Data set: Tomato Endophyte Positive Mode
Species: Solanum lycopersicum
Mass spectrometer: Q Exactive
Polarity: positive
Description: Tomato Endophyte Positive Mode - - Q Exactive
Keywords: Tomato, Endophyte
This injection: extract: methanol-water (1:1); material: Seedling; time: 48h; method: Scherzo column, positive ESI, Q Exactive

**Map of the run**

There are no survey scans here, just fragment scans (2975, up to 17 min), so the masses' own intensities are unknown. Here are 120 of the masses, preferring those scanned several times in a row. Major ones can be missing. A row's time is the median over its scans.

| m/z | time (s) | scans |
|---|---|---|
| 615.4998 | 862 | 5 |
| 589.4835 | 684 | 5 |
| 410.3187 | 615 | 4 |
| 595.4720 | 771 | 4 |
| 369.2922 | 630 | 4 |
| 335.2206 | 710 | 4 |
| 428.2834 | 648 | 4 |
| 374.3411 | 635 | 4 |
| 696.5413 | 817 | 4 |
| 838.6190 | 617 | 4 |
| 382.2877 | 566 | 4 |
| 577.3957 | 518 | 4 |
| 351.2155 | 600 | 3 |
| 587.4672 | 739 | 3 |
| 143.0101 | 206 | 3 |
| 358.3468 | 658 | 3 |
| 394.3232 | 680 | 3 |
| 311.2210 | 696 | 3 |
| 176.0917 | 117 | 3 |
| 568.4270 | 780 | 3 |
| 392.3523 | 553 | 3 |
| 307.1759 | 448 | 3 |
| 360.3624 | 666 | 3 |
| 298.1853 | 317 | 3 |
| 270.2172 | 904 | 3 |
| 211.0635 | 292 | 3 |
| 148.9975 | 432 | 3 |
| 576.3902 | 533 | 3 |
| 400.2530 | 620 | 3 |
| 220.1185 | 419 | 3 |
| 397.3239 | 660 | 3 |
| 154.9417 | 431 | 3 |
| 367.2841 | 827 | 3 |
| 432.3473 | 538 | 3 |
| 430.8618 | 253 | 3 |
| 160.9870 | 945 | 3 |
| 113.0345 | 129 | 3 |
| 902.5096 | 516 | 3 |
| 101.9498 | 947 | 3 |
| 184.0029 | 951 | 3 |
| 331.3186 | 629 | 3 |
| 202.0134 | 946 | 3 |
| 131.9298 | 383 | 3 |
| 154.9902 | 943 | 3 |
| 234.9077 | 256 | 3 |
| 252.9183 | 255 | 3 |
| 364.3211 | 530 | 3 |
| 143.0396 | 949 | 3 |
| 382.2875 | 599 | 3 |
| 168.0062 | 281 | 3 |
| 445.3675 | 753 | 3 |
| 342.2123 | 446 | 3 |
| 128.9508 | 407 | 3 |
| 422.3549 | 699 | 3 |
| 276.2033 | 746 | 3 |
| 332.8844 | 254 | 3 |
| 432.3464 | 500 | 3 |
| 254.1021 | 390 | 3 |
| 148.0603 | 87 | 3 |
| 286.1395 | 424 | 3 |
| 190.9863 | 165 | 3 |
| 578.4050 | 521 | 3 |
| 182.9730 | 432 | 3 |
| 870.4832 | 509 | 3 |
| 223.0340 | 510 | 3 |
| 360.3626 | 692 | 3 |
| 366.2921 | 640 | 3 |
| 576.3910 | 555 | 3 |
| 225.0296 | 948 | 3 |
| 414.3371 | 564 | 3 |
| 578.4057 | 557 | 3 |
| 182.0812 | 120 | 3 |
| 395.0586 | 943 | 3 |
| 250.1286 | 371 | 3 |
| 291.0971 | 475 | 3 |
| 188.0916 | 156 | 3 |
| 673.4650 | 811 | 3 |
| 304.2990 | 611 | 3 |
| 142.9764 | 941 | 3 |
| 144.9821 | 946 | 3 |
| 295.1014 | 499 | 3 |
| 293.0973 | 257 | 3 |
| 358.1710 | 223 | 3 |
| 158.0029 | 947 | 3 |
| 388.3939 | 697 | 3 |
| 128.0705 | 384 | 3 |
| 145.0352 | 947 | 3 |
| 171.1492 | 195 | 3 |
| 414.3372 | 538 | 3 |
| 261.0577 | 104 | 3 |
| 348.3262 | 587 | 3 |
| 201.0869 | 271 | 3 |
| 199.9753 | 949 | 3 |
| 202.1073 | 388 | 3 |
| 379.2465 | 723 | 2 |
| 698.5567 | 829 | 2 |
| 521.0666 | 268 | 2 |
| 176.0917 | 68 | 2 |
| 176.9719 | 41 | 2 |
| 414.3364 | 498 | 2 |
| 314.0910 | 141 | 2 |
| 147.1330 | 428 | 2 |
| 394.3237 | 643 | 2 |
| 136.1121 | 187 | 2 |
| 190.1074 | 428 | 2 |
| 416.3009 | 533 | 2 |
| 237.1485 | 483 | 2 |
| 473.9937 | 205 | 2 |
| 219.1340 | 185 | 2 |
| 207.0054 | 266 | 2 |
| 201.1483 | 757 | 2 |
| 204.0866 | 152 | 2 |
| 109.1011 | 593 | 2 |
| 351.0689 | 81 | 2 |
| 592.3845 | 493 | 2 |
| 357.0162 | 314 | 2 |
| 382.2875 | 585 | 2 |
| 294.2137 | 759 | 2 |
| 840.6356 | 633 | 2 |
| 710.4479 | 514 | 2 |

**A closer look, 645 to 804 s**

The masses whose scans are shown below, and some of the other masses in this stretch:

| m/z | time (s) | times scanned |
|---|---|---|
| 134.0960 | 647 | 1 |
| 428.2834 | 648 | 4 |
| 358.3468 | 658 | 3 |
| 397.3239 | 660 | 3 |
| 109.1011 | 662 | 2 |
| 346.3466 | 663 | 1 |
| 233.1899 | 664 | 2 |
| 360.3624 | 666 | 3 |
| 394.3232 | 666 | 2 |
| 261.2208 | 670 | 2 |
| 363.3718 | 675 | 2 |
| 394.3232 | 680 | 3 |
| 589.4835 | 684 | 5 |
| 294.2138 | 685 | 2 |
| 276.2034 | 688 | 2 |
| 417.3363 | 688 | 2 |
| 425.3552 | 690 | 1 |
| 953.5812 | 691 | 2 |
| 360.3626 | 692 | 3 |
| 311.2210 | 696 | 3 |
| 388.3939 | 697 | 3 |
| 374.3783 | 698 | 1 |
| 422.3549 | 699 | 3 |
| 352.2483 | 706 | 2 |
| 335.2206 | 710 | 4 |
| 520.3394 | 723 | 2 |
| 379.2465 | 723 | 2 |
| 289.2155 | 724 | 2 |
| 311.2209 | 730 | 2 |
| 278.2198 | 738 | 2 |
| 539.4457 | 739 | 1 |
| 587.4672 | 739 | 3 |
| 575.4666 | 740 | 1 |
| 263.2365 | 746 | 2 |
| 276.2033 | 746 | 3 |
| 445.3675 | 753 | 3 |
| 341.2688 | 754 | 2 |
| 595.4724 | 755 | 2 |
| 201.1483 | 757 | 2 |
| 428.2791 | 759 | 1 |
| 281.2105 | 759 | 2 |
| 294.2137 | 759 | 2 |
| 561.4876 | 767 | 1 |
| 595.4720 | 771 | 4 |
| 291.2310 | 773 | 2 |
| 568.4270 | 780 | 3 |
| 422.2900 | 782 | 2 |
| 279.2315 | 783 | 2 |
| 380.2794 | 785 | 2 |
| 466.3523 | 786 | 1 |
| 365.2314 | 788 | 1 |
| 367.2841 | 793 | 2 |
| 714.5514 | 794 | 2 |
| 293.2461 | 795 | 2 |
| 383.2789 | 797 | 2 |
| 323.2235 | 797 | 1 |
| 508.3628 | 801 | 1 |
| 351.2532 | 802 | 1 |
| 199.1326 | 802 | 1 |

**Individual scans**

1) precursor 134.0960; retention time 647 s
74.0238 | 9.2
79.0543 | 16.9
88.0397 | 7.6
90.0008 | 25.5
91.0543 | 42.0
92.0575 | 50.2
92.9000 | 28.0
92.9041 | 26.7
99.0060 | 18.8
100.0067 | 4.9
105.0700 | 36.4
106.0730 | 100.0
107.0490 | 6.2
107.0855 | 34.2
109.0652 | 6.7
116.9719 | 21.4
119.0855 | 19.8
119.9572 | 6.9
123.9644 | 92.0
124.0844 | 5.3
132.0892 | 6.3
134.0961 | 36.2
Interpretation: Mass differences fit HCN to 107.0855. Fragments with one fitting formula: 119.0855 C9H11+, 107.0855 C8H11+, 105.0700 C8H9+, 91.0543 C7H7+, 79.0543 C6H7+. Commonly read as 91.0543 (benzyl or tropylium), though other structures fit. Formula: undetermined. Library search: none.

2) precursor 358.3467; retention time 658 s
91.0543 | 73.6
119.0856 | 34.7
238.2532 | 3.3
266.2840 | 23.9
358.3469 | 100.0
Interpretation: The ion is C25H44N+.
Assigned peaks:
  m/z 91.0543 C7H7+
  m/z 119.0856 C9H11+
  m/z 238.2532 C16H32N+ loss of C9H12
  m/z 266.2840 C18H36N+ loss of C7H8
  m/z 358.3469 C25H44N+ precursor

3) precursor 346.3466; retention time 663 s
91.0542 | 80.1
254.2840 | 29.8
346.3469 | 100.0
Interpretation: The ion is C24H44N+.
Assigned peaks:
  m/z 91.0542 C7H7+
  m/z 254.2840 C17H36N+ loss of C7H8
  m/z 346.3469 C24H44N+ precursor
Possible structures (probability):
  benzyl-dimethyl-pentadecylazanium, CCCCCCCCCCCCCCC[N+](C)(C)Cc1ccccc1 as [M]+: 0.39
  N-benzylheptadecan-1-amine, CCCCCCCCCCCCCCCCCNCc1ccccc1 as [M+H]+: 0.10
  N-benzyl-N-methylhexadecan-1-amine, CCCCCCCCCCCCCCCCN(C)Cc1ccccc1 as [M+H]+: 0.03
  other: 0.48

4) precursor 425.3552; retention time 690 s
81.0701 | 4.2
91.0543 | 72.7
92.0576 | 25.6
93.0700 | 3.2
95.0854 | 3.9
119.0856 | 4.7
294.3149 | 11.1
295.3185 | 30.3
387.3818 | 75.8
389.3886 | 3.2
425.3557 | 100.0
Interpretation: Fragments with one fitting formula: 119.0856 C9H11+, 95.0854 C7H11+, 91.0543 C7H7+, 81.0701 C6H9+. Commonly read as 91.0543 (benzyl or tropylium), though other structures fit. Formula: undetermined. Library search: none.

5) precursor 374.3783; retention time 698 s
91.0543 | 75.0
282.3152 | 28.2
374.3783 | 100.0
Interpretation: The ion is C26H48N+.
Assigned peaks:
  m/z 91.0543 C7H7+
  m/z 282.3152 C19H40N+ loss of C7H8
  m/z 374.3783 C26H48N+ precursor

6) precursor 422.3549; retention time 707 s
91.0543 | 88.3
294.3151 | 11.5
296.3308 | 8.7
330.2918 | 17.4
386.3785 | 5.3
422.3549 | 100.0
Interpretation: The ion is C27H49ClN+.
Assigned peaks:
  m/z 91.0543 C7H7+
  m/z 294.3151 C20H40N+ loss of C7H9Cl
  m/z 296.3308 C20H42N+ loss of C7H7Cl
  m/z 330.2918 C20H41ClN+ loss of C7H8
  m/z 386.3785 C27H48N+ loss of HCl
  m/z 422.3549 C27H49ClN+ precursor

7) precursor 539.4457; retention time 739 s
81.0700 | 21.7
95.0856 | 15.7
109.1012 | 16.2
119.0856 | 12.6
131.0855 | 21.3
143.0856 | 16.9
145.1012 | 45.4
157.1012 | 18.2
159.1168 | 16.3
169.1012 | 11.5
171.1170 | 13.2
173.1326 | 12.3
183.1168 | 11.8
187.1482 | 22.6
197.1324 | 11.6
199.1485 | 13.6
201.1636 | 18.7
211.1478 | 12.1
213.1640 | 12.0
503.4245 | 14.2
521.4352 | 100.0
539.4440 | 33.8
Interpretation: Ion formula probably C36H59O3+.
Assigned peaks:
  m/z 81.0700 C6H9+
  m/z 95.0856 C7H11+
  m/z 109.1012 C8H13+
  m/z 119.0856 C9H11+
  m/z 131.0855 C10H11+
  m/z 143.0856 C11H11+
  m/z 145.1012 C11H13+
  m/z 157.1012 C12H13+
  m/z 159.1168 C12H15+
  m/z 169.1012 C13H13+
  m/z 171.1170 C13H15+
  m/z 173.1326 C13H17+
  m/z 183.1168 C14H15+
  m/z 187.1482 C14H19+
  m/z 197.1324 C15H17+
  m/z 199.1485 C15H19+
  m/z 201.1636 C15H21+
  m/z 211.1478 C16H19+
  m/z 213.1640 C16H21+
  m/z 503.4245 C36H55O+ loss of 2 H2O
  m/z 521.4352 C36H57O2+ loss of H2O
  m/z 539.4440 C36H59O3+ precursor

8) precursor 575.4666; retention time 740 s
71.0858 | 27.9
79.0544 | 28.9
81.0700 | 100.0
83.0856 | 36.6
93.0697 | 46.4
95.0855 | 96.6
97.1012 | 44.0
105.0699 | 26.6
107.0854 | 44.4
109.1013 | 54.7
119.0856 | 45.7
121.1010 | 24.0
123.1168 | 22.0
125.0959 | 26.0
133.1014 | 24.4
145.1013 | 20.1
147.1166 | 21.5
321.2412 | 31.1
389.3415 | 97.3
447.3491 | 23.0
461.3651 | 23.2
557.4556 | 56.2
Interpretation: Ion formula probably C36H63O5+. Another ion of the same compound would help confirm this.
Assigned peaks:
  m/z 71.0858 C5H11+
  m/z 79.0544 C6H7+
  m/z 81.0700 C6H9+
  m/z 83.0856 C6H11+
  m/z 93.0697 C7H9+
  m/z 95.0855 C7H11+
  m/z 97.1012 C7H13+
  m/z 105.0699 C8H9+
  m/z 107.0854 C8H11+
  m/z 109.1013 C8H13+
  m/z 119.0856 C9H11+
  m/z 121.1010 C9H13+
  m/z 123.1168 C9H15+
  m/z 125.0959 C8H13O+
  m/z 133.1014 C10H13+
  m/z 145.1013 C11H13+
  m/z 147.1166 C11H15+
  m/z 321.2412 C20H33O3+
  m/z 389.3415 C26H45O2+ loss of C10H18O3
  m/z 557.4556 C36H61O4+ loss of H2O

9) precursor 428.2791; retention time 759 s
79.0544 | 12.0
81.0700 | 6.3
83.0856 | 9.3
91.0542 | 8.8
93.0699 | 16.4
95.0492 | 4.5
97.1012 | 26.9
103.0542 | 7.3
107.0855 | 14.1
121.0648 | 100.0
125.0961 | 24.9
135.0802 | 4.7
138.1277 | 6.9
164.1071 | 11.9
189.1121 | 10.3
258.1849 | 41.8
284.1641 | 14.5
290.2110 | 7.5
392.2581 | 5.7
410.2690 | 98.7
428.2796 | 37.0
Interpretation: The ion is C26H38NO4+.
Assigned peaks:
  m/z 79.0544 C6H7+
  m/z 81.0700 C6H9+
  m/z 83.0856 C6H11+
  m/z 91.0542 C7H7+
  m/z 93.0699 C7H9+
  m/z 95.0492 C6H7O+
  m/z 97.1012 C7H13+
  m/z 103.0542 C8H7+
  m/z 107.0855 C8H11+
  m/z 121.0648 C8H9O+
  m/z 125.0961 C8H13O+
  m/z 135.0802 C9H11O+
  m/z 138.1277 C9H16N+
  m/z 164.1071 C10H14NO+
  m/z 189.1121 C9H17O4+
  m/z 258.1849 C17H24NO+ loss of C9H14O3
  m/z 284.1641 C18H22NO2+ loss of C8H16O2
  m/z 290.2110 C18H28NO2+ loss of C8H10O2
  m/z 392.2581 C26H34NO2+ loss of 2 H2O
  m/z 410.2690 C26H36NO3+ loss of H2O
  m/z 428.2796 C26H38NO4+ precursor

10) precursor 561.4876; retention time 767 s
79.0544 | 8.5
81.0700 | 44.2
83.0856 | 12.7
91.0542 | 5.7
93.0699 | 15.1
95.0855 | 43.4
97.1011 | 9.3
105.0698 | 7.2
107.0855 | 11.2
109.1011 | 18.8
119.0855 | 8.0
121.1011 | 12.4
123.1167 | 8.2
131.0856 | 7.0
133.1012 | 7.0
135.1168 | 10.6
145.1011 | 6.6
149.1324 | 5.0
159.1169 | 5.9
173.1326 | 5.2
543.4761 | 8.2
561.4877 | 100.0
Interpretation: The ion is C36H65O4+. Likely class: Fatty Acyls.
Assigned peaks:
  m/z 79.0544 C6H7+
  m/z 81.0700 C6H9+
  m/z 83.0856 C6H11+
  m/z 91.0542 C7H7+
  m/z 93.0699 C7H9+
  m/z 95.0855 C7H11+
  m/z 97.1011 C7H13+
  m/z 105.0698 C8H9+
  m/z 107.0855 C8H11+
  m/z 109.1011 C8H13+
  m/z 119.0855 C9H11+
  m/z 121.1011 C9H13+
  m/z 123.1167 C9H15+
  m/z 131.0856 C10H11+
  m/z 133.1012 C10H13+
  m/z 135.1168 C10H15+
  m/z 145.1011 C11H13+
  m/z 149.1324 C11H17+
  m/z 159.1169 C12H15+
  m/z 173.1326 C13H17+
  m/z 543.4761 C36H63O3+ loss of H2O
  m/z 561.4877 C36H65O4+ precursor

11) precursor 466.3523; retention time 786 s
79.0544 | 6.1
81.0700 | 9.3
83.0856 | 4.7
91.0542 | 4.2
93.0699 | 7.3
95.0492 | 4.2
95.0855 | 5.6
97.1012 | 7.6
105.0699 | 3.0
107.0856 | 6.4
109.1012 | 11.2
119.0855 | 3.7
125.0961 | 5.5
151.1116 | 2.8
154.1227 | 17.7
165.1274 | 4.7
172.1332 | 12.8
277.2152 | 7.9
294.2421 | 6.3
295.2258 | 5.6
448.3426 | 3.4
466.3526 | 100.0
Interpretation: Ion formula probably C27H48NO5+.
Assigned peaks:
  m/z 79.0544 C6H7+
  m/z 81.0700 C6H9+
  m/z 83.0856 C6H11+
  m/z 91.0542 C7H7+
  m/z 93.0699 C7H9+
  m/z 95.0492 C6H7O+
  m/z 95.0855 C7H11+
  m/z 97.1012 C7H13+
  m/z 105.0699 C8H9+
  m/z 107.0856 C8H11+
  m/z 109.1012 C8H13+
  m/z 119.0855 C9H11+
  m/z 125.0961 C8H13O+
  m/z 151.1116 C10H15O+
  m/z 154.1227 C9H16NO+
  m/z 165.1274 C11H17O+
  m/z 172.1332 C9H18NO2+
  m/z 277.2152 C18H29O2+ loss of C9H19NO3
  m/z 294.2421 C18H32NO2+ loss of C9H16O3
  m/z 295.2258 C18H31O3+ loss of C9H17NO2
  m/z 448.3426 C27H46NO4+ loss of H2O
  m/z 466.3526 C27H48NO5+ precursor

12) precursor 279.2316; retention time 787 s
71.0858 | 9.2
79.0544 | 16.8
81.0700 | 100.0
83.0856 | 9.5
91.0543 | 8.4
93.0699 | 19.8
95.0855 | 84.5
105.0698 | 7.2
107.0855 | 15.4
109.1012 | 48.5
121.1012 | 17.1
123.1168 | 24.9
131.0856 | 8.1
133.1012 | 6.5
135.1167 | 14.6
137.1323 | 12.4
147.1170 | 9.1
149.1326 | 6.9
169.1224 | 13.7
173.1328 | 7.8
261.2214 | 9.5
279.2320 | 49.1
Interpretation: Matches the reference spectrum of FA 18:3: C18H30O2, ion [M+H]+.
Assigned peaks:
  m/z 79.0544 C6H7+
  m/z 81.0700 C6H9+ loss of C12H22O2
  m/z 83.0856 C6H11+ loss of C12H20O2
  m/z 91.0543 C7H7+ loss of C11H24O2
  m/z 93.0699 C7H9+ loss of C11H22O2
  m/z 95.0855 C7H11+ loss of C11H20O2
  m/z 105.0698 C8H9+ loss of C10H22O2
  m/z 107.0855 C8H11+ loss of C10H20O2
  m/z 109.1012 C8H13+ loss of C10H18O2
  m/z 121.1012 C9H13+ loss of C9H18O2
  m/z 123.1168 C9H15+ loss of C9H16O2
  m/z 131.0856 C10H11+
  m/z 133.1012 C10H13+ loss of C8H18O2
  m/z 135.1167 C10H15+ loss of C8H16O2
  m/z 137.1323 C10H17+ loss of C8H14O2
  m/z 147.1170 C11H15+ loss of C7H16O2
  m/z 149.1326 C11H17+ loss of C7H14O2
  m/z 261.2214 C18H29O+ loss of H2O
  m/z 279.2320 C18H31O2+ precursor

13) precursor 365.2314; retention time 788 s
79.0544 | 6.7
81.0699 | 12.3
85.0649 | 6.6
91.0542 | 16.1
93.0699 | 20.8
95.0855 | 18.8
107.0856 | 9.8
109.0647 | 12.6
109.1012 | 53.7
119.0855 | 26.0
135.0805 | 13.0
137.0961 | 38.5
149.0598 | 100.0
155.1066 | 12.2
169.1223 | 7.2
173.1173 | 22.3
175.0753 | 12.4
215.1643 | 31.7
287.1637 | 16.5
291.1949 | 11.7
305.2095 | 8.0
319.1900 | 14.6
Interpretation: The ion is C21H33O5+.
Assigned peaks:
  m/z 79.0544 C6H7+
  m/z 81.0699 C6H9+
  m/z 85.0649 C5H9O+
  m/z 91.0542 C7H7+
  m/z 93.0699 C7H9+
  m/z 95.0855 C7H11+
  m/z 107.0856 C8H11+
  m/z 109.0647 C7H9O+
  m/z 109.1012 C8H13+
  m/z 119.0855 C9H11+
  m/z 135.0805 C9H11O+
  m/z 137.0961 C9H13O+
  m/z 149.0598 C9H9O2+
  m/z 155.1066 C9H15O2+
  m/z 169.1223 C10H17O2+ loss of C11H16O3
  m/z 173.1173 C9H17O3+ loss of C12H16O2
  m/z 175.0753 C11H11O2+ loss of C10H22O3
  m/z 215.1643 C12H23O3+ loss of C9H10O2
  m/z 287.1637 C18H23O3+
  m/z 291.1949 C18H27O3+ loss of C3H6O2
  m/z 319.1900 C19H27O4+ loss of C2H6O

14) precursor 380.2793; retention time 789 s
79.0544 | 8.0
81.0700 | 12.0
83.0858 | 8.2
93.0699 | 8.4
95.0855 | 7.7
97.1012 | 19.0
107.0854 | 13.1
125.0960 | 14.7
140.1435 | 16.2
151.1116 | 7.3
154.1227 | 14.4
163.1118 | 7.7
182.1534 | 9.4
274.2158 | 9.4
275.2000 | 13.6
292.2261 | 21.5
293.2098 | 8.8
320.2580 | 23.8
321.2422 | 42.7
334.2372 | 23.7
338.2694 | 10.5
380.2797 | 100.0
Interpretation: The ion is C22H38NO4+.
Assigned peaks:
  m/z 79.0544 C6H7+
  m/z 81.0700 C6H9+
  m/z 83.0858 C6H11+
  m/z 93.0699 C7H9+
  m/z 95.0855 C7H11+
  m/z 97.1012 C7H13+
  m/z 107.0854 C8H11+
  m/z 125.0960 C8H13O+
  m/z 140.1435 C9H18N+
  m/z 151.1116 C10H15O+
  m/z 154.1227 C9H16NO+
  m/z 163.1118 C11H15O+
  m/z 182.1534 C11H20NO+ loss of C11H18O3
  m/z 274.2158 C18H28NO+ loss of C4H10O3
  m/z 275.2000 C18H27O2+ loss of C4H11NO2
  m/z 292.2261 C18H30NO2+ loss of C4H8O2
  m/z 293.2098 C18H29O3+ loss of C4H9NO
  m/z 320.2580 C20H34NO2+ loss of C2H4O2
  m/z 321.2422 C20H33O3+ loss of C2H5NO
  m/z 334.2372 C20H32NO3+ loss of C2H6O
  m/z 338.2694 C20H36NO3+ loss of C2H2O
  m/z 380.2797 C22H38NO4+ precursor

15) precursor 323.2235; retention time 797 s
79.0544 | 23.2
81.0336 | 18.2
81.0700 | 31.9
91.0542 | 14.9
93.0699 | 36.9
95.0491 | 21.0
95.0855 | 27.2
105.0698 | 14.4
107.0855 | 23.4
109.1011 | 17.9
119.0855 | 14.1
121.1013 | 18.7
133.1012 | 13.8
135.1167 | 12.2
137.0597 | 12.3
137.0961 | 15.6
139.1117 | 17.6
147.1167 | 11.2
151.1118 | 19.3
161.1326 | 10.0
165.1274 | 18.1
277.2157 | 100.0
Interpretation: The ion is C19H31O4+.
Assigned peaks:
  m/z 79.0544 C6H7+
  m/z 81.0336 C5H5O+
  m/z 81.0700 C6H9+
  m/z 91.0542 C7H7+
  m/z 93.0699 C7H9+
  m/z 95.0491 C6H7O+
  m/z 95.0855 C7H11+
  m/z 105.0698 C8H9+
  m/z 107.0855 C8H11+
  m/z 109.1011 C8H13+
  m/z 119.0855 C9H11+
  m/z 121.1013 C9H13+
  m/z 133.1012 C10H13+ loss of C9H18O4
  m/z 135.1167 C10H15+ loss of C9H16O4
  m/z 137.0597 C8H9O2+ loss of C11H22O2
  m/z 137.0961 C9H13O+ loss of C10H18O3
  m/z 139.1117 C9H15O+ loss of C10H16O3
  m/z 147.1167 C11H15+ loss of C8H16O4
  m/z 151.1118 C10H15O+ loss of C9H16O3
  m/z 161.1326 C12H17+ loss of C7H14O4
  m/z 165.1274 C11H17O+ loss of C8H14O3
  m/z 277.2157 C18H29O2+ loss of CH2O2

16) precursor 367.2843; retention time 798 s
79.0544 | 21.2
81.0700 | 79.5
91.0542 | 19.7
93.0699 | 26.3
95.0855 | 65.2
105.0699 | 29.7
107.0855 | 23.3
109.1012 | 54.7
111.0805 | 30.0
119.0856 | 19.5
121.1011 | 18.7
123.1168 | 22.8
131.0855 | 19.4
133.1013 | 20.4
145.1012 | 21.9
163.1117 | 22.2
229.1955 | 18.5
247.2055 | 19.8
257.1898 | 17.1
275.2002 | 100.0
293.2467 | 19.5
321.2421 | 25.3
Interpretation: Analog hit: FA 18:2;O3 | [M+H-H2O]+ | delta +56.0626 | +C4H8. 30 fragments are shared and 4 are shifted. Ion formula C22H39O4+. Suggests C4H8 more (longer chain). Treat the relationship as a lead only.
Assigned peaks:
  m/z 79.0544 C6H7+
  m/z 81.0700 C6H9+
  m/z 91.0542 C7H7+
  m/z 93.0699 C7H9+
  m/z 95.0855 C7H11+
  m/z 105.0699 C8H9+
  m/z 107.0855 C8H11+
  m/z 109.1012 C8H13+
  m/z 111.0805 C7H11O+
  m/z 119.0856 C9H11+
  m/z 121.1011 C9H13+
  m/z 123.1168 C9H15+
  m/z 131.0855 C10H11+
  m/z 133.1013 C10H13+
  m/z 145.1012 C11H13+
  m/z 163.1117 C11H15O+

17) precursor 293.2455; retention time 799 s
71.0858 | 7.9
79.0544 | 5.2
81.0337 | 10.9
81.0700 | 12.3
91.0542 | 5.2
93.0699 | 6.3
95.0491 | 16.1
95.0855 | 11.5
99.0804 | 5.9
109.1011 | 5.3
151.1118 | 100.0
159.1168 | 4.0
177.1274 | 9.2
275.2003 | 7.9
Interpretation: The ion is C19H33O2+.
Assigned peaks:
  m/z 71.0858 C5H11+
  m/z 79.0544 C6H7+
  m/z 81.0337 C5H5O+
  m/z 81.0700 C6H9+
  m/z 91.0542 C7H7+
  m/z 93.0699 C7H9+
  m/z 95.0491 C6H7O+ loss of C13H26O
  m/z 95.0855 C7H11+ loss of C12H22O2
  m/z 99.0804 C6H11O+ loss of C13H22O
  m/z 109.1011 C8H13+ loss of C11H20O2
  m/z 151.1118 C10H15O+ loss of C9H18O
  m/z 159.1168 C12H15+
  m/z 177.1274 C12H17O+ loss of C7H16O

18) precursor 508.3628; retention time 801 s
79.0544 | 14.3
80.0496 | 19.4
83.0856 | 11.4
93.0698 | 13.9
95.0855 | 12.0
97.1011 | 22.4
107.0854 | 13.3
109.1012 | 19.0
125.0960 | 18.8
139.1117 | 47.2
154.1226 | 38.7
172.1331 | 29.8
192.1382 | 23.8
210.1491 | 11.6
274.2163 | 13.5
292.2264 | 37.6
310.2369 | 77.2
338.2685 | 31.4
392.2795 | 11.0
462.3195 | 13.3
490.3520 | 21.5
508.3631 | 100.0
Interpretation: Ion formula probably C29H50NO6+.
Assigned peaks:
  m/z 79.0544 C6H7+
  m/z 80.0496 C5H6N+
  m/z 83.0856 C6H11+
  m/z 93.0698 C7H9+
  m/z 95.0855 C7H11+
  m/z 97.1011 C7H13+
  m/z 107.0854 C8H11+
  m/z 109.1012 C8H13+
  m/z 125.0960 C8H13O+
  m/z 139.1117 C9H15O+
  m/z 154.1226 C9H16NO+
  m/z 172.1331 C9H18NO2+
  m/z 192.1382 C12H18NO+
  m/z 210.1491 C12H20NO2+
  m/z 274.2163 C18H28NO+
  m/z 292.2264 C18H30NO2+
  m/z 310.2369 C18H32NO3+ loss of C11H18O3
  m/z 338.2685 C20H36NO3+ loss of C9H14O3
  m/z 392.2795 C23H38NO4+ loss of C6H12O2
  m/z 462.3195 C27H44NO5+ loss of C2H6O
  m/z 490.3520 C29H48NO5+ loss of H2O
  m/z 508.3631 C29H50NO6+ precursor

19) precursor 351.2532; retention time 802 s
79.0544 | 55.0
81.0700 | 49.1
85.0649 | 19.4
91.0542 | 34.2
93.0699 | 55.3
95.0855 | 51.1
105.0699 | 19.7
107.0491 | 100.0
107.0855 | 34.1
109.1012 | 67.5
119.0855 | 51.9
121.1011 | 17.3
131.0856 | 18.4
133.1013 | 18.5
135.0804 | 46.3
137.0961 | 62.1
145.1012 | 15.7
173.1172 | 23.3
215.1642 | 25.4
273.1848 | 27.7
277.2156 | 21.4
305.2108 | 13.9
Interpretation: Likely formula C21H34O4 ([M+H]+, ion C21H35O4+).
Assigned peaks:
  m/z 79.0544 C6H7+
  m/z 81.0700 C6H9+
  m/z 85.0649 C5H9O+
  m/z 91.0542 C7H7+
  m/z 93.0699 C7H9+
  m/z 95.0855 C7H11+
  m/z 105.0699 C8H9+
  m/z 107.0491 C7H7O+
  m/z 107.0855 C8H11+
  m/z 109.1012 C8H13+
  m/z 119.0855 C9H11+
  m/z 121.1011 C9H13+
  m/z 131.0856 C10H11+
  m/z 133.1013 C10H13+
  m/z 135.0804 C9H11O+
  m/z 137.0961 C9H13O+
  m/z 145.1012 C11H13+
  m/z 173.1172 C9H17O3+ loss of C12H18O
  m/z 215.1642 C12H23O3+ loss of C9H12O
  m/z 273.1848 C18H25O2+
  m/z 277.2156 C18H29O2+ loss of C3H6O2
  m/z 305.2108 C19H29O3+ loss of C2H6O

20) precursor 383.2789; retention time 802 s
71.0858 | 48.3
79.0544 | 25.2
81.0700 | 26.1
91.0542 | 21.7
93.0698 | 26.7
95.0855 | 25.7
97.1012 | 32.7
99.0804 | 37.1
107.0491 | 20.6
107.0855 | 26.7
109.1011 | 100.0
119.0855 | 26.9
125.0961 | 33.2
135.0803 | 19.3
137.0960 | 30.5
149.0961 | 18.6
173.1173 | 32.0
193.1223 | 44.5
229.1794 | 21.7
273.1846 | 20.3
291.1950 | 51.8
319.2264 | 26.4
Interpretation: The ion is C22H39O5+.
Assigned peaks:
  m/z 71.0858 C5H11+
  m/z 79.0544 C6H7+
  m/z 81.0700 C6H9+
  m/z 91.0542 C7H7+
  m/z 93.0698 C7H9+
  m/z 95.0855 C7H11+
  m/z 97.1012 C7H13+
  m/z 99.0804 C6H11O+
  m/z 107.0491 C7H7O+
  m/z 107.0855 C8H11+
  m/z 109.1011 C8H13+
  m/z 119.0855 C9H11+
  m/z 125.0961 C8H13O+
  m/z 135.0803 C9H11O+
  m/z 137.0960 C9H13O+
  m/z 149.0961 C10H13O+
  m/z 173.1173 C9H17O3+
  m/z 193.1223 C12H17O2+ loss of C10H22O3
  m/z 229.1794 C13H25O3+ loss of C9H14O2
  m/z 319.2264 C20H31O3+

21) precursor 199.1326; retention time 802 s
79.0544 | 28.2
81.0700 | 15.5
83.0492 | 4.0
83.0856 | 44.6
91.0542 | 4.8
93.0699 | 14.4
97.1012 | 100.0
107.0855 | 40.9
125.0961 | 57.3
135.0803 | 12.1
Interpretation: The ion is C11H19O3+.
Assigned peaks:
  m/z 79.0544 C6H7+ loss of C5H12O3
  m/z 81.0700 C6H9+ loss of C5H10O3
  m/z 83.0492 C5H7O+ loss of C6H12O2
  m/z 83.0856 C6H11+ loss of C5H8O3
  m/z 91.0542 C7H7+
  m/z 93.0699 C7H9+ loss of C4H10O3
  m/z 97.1012 C7H13+ loss of C4H6O3
  m/z 107.0855 C8H11+ loss of C3H8O3
  m/z 125.0961 C8H13O+ loss of C3H6O2
  m/z 135.0803 C9H11O+
Possible structures for C11H20O4 [M+H-H2O]+ (probability):
  azelaic acid monoethyl ester, CCOC(=O)CCCCCCCC(=O)O: 0.16
  other: 0.84

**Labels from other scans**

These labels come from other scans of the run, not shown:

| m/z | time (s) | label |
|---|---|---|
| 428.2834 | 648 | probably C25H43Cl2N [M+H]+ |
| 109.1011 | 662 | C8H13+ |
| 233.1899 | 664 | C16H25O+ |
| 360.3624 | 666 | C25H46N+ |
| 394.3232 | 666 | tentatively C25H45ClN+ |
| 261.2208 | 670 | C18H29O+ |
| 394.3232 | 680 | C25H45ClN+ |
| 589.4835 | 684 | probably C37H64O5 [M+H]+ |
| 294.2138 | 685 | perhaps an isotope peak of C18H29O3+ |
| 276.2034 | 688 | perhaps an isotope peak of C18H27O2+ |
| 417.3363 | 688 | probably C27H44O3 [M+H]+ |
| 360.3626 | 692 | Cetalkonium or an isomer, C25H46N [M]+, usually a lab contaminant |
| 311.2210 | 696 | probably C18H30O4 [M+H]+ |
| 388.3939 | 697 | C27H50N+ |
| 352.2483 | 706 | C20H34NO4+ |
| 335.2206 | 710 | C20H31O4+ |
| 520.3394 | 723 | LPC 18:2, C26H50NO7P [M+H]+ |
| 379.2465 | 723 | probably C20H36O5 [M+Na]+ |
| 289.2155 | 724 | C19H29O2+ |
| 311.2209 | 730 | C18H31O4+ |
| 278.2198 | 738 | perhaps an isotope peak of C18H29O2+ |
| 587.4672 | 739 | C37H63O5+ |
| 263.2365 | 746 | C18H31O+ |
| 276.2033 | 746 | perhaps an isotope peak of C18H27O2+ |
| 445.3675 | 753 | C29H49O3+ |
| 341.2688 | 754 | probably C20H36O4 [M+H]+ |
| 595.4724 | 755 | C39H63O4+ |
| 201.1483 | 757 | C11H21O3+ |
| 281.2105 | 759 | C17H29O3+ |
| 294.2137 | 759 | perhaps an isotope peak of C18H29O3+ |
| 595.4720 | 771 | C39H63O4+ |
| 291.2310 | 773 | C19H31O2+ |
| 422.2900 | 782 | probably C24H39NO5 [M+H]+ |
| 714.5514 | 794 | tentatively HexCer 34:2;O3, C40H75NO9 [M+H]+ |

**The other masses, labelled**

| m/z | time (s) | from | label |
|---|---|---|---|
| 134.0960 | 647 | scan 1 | unknown |
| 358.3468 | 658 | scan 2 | C25H44N+ |
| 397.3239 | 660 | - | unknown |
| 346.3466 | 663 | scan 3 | C24H44N+ |
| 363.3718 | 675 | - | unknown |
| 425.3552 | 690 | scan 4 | unknown |
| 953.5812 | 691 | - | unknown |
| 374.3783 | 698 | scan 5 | C26H48N+ |
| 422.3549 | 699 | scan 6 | C27H49ClN+ |
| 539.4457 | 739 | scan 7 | tentatively C36H59O3+ |
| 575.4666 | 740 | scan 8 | tentatively C36H63O5+ |
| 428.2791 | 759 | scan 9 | C26H38NO4+ |
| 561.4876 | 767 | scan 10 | C36H65O4+ |
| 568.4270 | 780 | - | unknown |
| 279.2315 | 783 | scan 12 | putatively FA 18:3, C18H30O2 [M+H]+ |
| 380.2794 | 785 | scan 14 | C22H38NO4+ |
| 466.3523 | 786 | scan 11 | tentatively C27H48NO5+ |
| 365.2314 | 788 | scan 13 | C21H33O5+ |
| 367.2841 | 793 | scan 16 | C22H39O4+ |
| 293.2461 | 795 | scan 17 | C19H33O2+ |
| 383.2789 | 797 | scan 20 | C22H39O5+ |
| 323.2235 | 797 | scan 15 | C19H31O4+ |
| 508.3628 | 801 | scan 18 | tentatively C29H50NO6+ |
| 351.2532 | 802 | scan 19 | probably C21H34O4 [M+H]+ |
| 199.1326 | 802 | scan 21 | C11H19O3+ |